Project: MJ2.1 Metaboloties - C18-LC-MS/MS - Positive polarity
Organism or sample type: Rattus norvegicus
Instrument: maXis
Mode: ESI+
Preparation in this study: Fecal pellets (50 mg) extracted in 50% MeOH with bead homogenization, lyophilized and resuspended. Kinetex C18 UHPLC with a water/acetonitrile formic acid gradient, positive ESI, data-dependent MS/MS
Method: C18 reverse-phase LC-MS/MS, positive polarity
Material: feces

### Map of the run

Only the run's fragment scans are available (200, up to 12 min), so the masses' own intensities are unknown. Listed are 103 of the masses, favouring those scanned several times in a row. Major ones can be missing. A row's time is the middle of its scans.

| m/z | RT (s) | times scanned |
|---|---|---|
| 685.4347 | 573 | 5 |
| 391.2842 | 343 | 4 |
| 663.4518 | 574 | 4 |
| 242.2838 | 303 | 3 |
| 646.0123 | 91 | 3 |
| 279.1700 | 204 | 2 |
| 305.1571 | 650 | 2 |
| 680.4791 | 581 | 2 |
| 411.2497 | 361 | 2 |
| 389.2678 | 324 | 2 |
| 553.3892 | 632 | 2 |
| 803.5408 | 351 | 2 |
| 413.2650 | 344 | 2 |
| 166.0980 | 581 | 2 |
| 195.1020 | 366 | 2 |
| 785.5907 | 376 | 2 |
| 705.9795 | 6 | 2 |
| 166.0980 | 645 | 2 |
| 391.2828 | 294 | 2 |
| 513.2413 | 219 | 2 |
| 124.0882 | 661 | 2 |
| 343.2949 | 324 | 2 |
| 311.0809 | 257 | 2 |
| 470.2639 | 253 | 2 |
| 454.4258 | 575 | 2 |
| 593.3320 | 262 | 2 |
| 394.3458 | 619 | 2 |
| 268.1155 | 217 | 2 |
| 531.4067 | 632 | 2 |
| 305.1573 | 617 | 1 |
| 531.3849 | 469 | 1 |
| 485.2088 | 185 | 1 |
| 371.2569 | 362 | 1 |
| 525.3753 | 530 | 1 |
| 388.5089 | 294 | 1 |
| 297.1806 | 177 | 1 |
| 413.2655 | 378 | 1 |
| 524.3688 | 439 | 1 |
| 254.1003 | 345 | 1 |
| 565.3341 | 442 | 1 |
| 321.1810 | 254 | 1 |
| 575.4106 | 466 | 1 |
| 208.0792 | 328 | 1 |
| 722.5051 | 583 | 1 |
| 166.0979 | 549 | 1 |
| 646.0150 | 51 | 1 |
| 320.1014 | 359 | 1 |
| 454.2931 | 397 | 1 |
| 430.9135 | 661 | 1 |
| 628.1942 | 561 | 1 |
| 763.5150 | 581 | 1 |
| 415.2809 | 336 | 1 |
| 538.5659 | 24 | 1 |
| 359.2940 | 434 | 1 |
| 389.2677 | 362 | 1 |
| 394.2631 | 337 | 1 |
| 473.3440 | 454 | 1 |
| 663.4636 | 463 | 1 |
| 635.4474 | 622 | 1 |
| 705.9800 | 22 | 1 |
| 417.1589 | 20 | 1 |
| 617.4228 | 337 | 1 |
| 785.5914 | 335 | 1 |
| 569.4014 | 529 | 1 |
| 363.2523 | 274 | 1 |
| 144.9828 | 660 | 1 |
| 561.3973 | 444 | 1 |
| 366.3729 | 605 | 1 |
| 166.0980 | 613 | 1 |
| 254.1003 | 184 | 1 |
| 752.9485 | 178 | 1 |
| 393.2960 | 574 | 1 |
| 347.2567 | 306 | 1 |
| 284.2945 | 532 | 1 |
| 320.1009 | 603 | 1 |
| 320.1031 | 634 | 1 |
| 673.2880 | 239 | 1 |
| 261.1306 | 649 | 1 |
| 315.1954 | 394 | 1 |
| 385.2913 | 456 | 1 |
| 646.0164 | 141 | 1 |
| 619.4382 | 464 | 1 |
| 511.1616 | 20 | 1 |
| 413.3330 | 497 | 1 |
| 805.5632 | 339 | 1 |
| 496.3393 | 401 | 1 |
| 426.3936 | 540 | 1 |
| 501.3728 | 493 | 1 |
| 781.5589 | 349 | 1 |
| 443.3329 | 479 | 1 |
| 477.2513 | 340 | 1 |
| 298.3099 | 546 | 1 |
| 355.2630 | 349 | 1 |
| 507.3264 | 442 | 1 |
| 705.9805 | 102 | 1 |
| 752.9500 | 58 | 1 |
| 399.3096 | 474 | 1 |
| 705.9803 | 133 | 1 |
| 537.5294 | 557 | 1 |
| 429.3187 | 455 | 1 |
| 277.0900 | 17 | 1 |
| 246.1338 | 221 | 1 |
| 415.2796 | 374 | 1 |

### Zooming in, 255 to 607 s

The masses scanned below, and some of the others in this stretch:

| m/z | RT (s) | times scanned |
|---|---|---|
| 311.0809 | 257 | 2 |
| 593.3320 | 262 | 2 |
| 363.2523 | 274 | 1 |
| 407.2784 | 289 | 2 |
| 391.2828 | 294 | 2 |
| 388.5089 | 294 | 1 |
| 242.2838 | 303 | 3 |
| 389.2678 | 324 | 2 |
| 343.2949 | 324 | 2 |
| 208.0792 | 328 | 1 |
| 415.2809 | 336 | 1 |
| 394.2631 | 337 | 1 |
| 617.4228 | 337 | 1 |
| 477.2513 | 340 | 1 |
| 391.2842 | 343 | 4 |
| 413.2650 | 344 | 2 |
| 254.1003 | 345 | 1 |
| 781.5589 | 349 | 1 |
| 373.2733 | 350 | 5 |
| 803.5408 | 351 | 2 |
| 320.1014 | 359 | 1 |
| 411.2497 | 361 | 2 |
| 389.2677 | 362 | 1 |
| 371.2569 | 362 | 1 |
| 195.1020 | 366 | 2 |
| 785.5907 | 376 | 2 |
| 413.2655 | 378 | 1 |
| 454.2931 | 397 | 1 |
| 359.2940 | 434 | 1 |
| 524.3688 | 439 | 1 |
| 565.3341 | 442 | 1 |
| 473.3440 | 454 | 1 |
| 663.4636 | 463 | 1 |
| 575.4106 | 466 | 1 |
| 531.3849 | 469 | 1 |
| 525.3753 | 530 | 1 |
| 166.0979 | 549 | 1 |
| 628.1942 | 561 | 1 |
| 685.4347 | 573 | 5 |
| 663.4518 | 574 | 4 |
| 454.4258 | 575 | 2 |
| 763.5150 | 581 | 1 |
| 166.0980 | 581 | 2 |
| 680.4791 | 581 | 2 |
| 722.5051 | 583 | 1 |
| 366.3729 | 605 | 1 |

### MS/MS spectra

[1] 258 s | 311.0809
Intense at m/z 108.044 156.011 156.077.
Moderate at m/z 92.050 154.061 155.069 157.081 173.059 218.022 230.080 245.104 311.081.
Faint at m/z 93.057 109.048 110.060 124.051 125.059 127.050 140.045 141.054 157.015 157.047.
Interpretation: Likely Sulfadimethoxine, COc1cc(NS(=O)(=O)c2ccc(N)cc2)nc(OC)n1 (C12H14N4O4S, [M+H]+).
Annotated peaks: 92.050: C6H6N+; 108.044: C6H6NO+; 110.060: C6H8NO+; 127.050: C5H7N2O2+ loss of C7H8N2O2S; 141.054: C7H9O3+ loss of C5H6N4OS; 154.061: C6H8N3O2+ loss of C6H7NO2S; 155.069: C6H9N3O2+•; 156.011: C6H6NO2S+ loss of C6H9N3O2; 156.077: C6H10N3O2+ loss of C6H5NO2S; 230.080: C11H10N4O2+•; 245.104: C12H13N4O2+ loss of H2O2S; 311.081: C12H15N4O4S+ (precursor)
Chance of each structure for C12H14N4O4S [M+H]+: Sulfadimethoxine, COc1cc(NS(=O)(=O)c2ccc(N)cc2)nc(OC)n1: 0.78; sulphamoprine, COc1cc(OC)nc(NS(=O)(=O)c2ccc(N)cc2)n1: 0.09; Sulfadoxine, COc1ncnc(NS(=O)(=O)c2ccc(N)cc2)c1OC: 0.05; something else: 0.08

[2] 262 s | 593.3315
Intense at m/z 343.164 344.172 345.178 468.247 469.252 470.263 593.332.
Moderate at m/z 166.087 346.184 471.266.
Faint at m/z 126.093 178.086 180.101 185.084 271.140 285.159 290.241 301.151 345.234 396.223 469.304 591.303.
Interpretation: Ion C33H45N4O6+, likely [M+H]+ of C33H44N4O6; structure open.
Annotated peaks: 178.086: C10H12NO2+; 271.140: C11H19N4O4+; 285.159: C17H21N2O2+; 301.151: C12H21N4O5+; 343.164: C19H23N2O4+; 344.172: C19H24N2O4+•; 345.178: C14H25N4O6+; 345.234: C24H29N2+; 468.247: C26H34N3O5+ loss of C7H11NO; 470.263: C26H36N3O5+ loss of C7H9NO; 593.332: C33H45N4O6+ (precursor)
Chance of each structure for C33H44N4O6 [M+H]+: Urobilinogen, CCC1=C(C)C(Cc2[nH]c(Cc3[nH]c(CC4NC(=O)C(C)=C4CC)c(C)c3CCC(=O)O)c(CCC(=O)O)c2C)NC1=O: 0.49; CCC1=C(C)C(Cc2[nH]c(Cc3[nH]c(CC4NC(=O)C(CC)=C4C)c(C)c3CCC(=O)O)c(CCC(=O)O)c2C)NC1=O: 0.03; CCC=C(C)C(Cc1[nH]c(C=C2N=C(CC3NC(=O)C(C)=C3CC)C(C)=C2CCC(=O)O)c(CCC(=O)O)c1C)NC=O: 0.03; something else: 0.45

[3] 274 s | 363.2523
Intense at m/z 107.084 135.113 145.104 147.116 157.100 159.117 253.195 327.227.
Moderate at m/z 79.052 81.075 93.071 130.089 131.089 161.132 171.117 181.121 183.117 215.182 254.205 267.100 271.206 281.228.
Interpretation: Ion C22H35O4+, likely [M+H]+ of C22H34O4; structure open.

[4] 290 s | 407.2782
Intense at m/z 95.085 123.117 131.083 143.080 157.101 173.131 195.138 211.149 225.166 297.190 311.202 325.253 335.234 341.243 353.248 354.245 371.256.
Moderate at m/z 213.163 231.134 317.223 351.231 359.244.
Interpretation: Ion formula C24H39O5+; adduct and structure open.

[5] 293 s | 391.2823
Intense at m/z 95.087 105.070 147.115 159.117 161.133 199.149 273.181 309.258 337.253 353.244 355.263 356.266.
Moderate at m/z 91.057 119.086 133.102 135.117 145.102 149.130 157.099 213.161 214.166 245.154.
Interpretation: Tentative composition C24H39O4+.

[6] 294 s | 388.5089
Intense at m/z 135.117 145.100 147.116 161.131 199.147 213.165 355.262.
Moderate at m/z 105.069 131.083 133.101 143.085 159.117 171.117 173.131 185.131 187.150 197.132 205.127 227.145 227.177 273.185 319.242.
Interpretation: Low-mass fragments fit 171.117 C13H15+, 159.117 C12H15+, 147.116 C11H15+, 143.085 C11H11+, 135.117 C10H15+, 133.101 C10H13+, 105.069 C8H9+.

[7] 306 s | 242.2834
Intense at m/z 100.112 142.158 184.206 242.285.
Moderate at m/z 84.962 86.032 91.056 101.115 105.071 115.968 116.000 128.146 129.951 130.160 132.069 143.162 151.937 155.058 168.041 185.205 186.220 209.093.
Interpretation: [M]+ of C16H36N; best candidate, uncertain: Tetrabutylammonium, CCCC[N+](CCCC)(CCCC)CCCC. Some main peaks are unassigned, so the spectrum may be mixed.

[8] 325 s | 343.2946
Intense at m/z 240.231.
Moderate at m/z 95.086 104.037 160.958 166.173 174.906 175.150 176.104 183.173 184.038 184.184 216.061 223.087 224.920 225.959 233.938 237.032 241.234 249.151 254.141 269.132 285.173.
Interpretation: Tentative composition C19H39N2O3+. Some main peaks are unassigned, so the spectrum may be mixed.

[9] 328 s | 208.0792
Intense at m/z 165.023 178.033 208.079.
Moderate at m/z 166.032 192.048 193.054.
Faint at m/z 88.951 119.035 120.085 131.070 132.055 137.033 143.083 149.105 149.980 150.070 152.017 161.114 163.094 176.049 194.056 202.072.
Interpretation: Tentative composition C11H14NOS+. This scan alone may not settle the call.

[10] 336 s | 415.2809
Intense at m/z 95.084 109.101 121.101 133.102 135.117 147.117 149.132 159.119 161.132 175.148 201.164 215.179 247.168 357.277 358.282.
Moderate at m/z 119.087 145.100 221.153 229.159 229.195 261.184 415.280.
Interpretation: Neutral formula C24H40O4 ([M+Na]+); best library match ChenoDeoxyCholic acid, SMILES CC(CCC(=O)O)C1CCC2C3C(O)CC4CC(O)CCC4(C)C3CCC12C. Could also be CC(CCC(=O)O)C1CCC2C3CCC4C(O)C(O)CCC4(C)C3CCC12C.
Annotated peaks: 109.101: C8H13+; 121.101: C9H13+; 133.102: C10H13+; 135.117: C10H15+; 147.117: C11H15+; 149.132: C11H17+; 161.132: C12H17+; 175.148: C13H19+; 201.164: C15H21+; 215.179: C16H23+; 221.153: C14H21O2+ loss of C10H19NaO2; 229.195: C17H25+ loss of C7H15NaO4; 415.280: C24H40NaO4+ (precursor)

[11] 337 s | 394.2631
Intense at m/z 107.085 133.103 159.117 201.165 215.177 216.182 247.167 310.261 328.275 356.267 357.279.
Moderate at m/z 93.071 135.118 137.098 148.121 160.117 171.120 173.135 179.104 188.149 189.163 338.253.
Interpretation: Low-mass fragments fit 159.117 C12H15+, 135.118 C10H15+, 107.085 C8H11+, 93.071 C7H9+.

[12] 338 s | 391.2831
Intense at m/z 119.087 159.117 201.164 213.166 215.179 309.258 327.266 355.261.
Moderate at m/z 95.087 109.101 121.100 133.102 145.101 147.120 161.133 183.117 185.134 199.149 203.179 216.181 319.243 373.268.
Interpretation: Ion formula C24H39O4+; adduct and structure open. This scan alone may not settle the call.

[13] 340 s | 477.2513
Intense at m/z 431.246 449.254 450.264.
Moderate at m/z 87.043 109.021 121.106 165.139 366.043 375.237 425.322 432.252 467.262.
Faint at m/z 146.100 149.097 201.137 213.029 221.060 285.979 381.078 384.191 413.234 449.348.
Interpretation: Mass differences fit CH2O2 to 431.246. Low-mass fragments fit 165.139 C10H17N2+, 87.043 C4H7O2+.

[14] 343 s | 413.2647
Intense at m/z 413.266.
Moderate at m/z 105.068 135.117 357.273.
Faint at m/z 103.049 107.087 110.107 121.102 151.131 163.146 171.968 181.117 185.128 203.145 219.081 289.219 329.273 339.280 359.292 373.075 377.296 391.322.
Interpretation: Tentative composition C24H38NaO4+. This scan alone may not settle the call.

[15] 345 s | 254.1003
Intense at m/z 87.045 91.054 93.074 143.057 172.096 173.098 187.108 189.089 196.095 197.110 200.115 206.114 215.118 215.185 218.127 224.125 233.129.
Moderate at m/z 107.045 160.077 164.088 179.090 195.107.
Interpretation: Low-mass fragments fit 91.054 C7H7+, 87.045 C4H7O2+. Commonly read as 91.054 (benzyl or tropylium), though other structures fit.

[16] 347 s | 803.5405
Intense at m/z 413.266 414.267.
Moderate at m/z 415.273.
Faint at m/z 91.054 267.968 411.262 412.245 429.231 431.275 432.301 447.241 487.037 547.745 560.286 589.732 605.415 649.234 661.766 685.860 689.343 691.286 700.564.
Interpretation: Ion formula C48H76NaO8+; adduct and structure open.
Annotated peaks: 91.054: C7H7+; 413.266: C24H38NaO4+; 605.415: C37H58NaO5+ loss of C11H18O3

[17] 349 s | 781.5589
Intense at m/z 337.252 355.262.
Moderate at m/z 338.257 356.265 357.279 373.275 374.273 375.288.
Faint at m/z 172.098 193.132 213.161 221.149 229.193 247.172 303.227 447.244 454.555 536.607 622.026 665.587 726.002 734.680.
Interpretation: Ion formula C48H77O8+; adduct and structure open. This scan alone may not settle the call.
Annotated peaks: 337.252: C24H33O+; 355.262: C24H35O2+; 357.279: C24H37O2+; 373.275: C24H37O3+; 375.288: C24H39O3+; 665.587: C45H77O3+ loss of C3O5

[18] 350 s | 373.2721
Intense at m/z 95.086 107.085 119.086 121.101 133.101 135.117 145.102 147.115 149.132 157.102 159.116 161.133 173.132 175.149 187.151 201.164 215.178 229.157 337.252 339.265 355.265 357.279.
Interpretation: Tentative composition C24H37O3+. Likely class: Steroids and steroid derivatives.
Annotated peaks: 95.086: C7H11+; 107.085: C8H11+; 119.086: C9H11+; 121.101: C9H13+; 133.101: C10H13+; 135.117: C10H15+; 149.132: C11H17+; 157.102: C12H13+; 159.116: C12H15+; 161.133: C12H17+; 173.132: C13H17+; 175.149: C13H19+ loss of C11H18O3; 201.164: C15H21+ loss of C9H16O3; 337.252: C24H33O+ loss of 2 H2O; 355.265: C24H35O2+ loss of H2O

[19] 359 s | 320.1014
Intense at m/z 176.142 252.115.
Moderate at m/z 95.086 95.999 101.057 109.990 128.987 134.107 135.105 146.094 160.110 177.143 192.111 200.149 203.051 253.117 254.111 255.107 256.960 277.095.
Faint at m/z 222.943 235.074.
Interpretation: Ion C15H20ClNNaO3+, likely [M+Na]+ of C15H20ClNO3; structure open. This scan alone may not settle the call.
Annotated peaks: 95.086: C7H11+; 135.105: C9H13N+•; 146.094: C8H13NNa+ loss of C7H7ClO3; 160.110: C9H15NNa+ loss of C6H5ClO3; 252.115: C14H19ClNO+ loss of CHNaO2; 277.095: C14H19ClNaO2+ loss of HNCO

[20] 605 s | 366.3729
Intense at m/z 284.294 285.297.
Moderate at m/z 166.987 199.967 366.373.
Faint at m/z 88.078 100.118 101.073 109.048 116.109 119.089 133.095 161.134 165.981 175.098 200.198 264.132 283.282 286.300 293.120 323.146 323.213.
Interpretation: Ion formula C24H48NO+; adduct and structure open.
Annotated peaks: 284.294: C18H38NO+ loss of C6H10; 366.373: C24H48NO+ (precursor)

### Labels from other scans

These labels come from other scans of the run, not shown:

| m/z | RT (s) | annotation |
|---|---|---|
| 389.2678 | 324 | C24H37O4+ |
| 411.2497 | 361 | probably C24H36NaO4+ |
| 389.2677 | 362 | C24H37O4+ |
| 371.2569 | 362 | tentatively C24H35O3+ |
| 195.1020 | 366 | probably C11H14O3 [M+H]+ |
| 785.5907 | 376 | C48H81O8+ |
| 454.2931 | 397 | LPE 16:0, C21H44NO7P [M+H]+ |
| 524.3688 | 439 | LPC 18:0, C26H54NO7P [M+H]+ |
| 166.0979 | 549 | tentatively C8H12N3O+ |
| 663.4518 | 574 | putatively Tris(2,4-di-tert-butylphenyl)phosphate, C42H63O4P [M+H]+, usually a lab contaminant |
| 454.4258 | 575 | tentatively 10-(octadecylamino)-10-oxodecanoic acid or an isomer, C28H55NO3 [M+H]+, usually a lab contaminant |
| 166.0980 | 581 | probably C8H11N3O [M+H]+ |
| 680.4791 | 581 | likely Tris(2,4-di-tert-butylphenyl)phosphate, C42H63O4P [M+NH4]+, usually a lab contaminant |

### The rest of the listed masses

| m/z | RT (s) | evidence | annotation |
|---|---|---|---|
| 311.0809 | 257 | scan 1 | likely Sulfadimethoxine, C12H14N4O4S [M+H]+, often an added standard |
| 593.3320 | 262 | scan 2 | probably C33H44N4O6 [M+H]+ |
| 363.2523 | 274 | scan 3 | probably C22H34O4 [M+H]+ |
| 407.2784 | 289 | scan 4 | probably C24H39O5+ |
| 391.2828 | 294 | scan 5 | tentatively C24H39O4+ |
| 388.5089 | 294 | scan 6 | no label |
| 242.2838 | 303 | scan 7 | tentatively Tetrabutylammonium, C16H36N [M]+ (the spectrum may be mixed), usually a lab contaminant |
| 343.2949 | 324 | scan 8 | tentatively C19H39N2O3+ (the spectrum may be mixed) |
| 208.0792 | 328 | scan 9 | tentatively C11H14NOS+ |
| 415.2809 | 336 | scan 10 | putatively ChenoDeoxyCholic acid or an isomer, C24H40O4 [M+Na]+ |
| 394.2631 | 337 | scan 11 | no label |
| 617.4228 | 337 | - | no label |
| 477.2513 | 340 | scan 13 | no label |
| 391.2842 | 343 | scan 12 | probably C24H39O4+ |
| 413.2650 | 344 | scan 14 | tentatively C24H38NaO4+ |
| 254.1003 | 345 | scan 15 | no label |
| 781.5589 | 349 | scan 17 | probably C48H77O8+ |
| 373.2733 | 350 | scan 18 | tentatively C24H37O3+ |
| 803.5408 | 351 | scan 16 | C48H76NaO8+ |
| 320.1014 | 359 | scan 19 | probably C15H20ClNO3 [M+Na]+ |
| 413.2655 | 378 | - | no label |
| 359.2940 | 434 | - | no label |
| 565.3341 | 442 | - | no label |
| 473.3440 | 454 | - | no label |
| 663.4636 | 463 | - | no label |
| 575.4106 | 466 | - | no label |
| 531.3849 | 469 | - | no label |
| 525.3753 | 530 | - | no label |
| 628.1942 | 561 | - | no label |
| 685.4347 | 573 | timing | probably [M+Na]+ of the molecule that gives 663.4518 (putatively Tris(2,4-di-tert-butylphenyl)phosphate), usually a lab contaminant |
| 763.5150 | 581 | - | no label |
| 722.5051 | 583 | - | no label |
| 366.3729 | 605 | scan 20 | C24H48NO+ |

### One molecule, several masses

- At 574 s, 2 masses probably come from one molecule, putatively Tris(2,4-di-tert-butylphenyl)phosphate (C42H63O4P), usually a lab contaminant: 663.4518 [M+H]+ and 685.4347 [M+Na]+.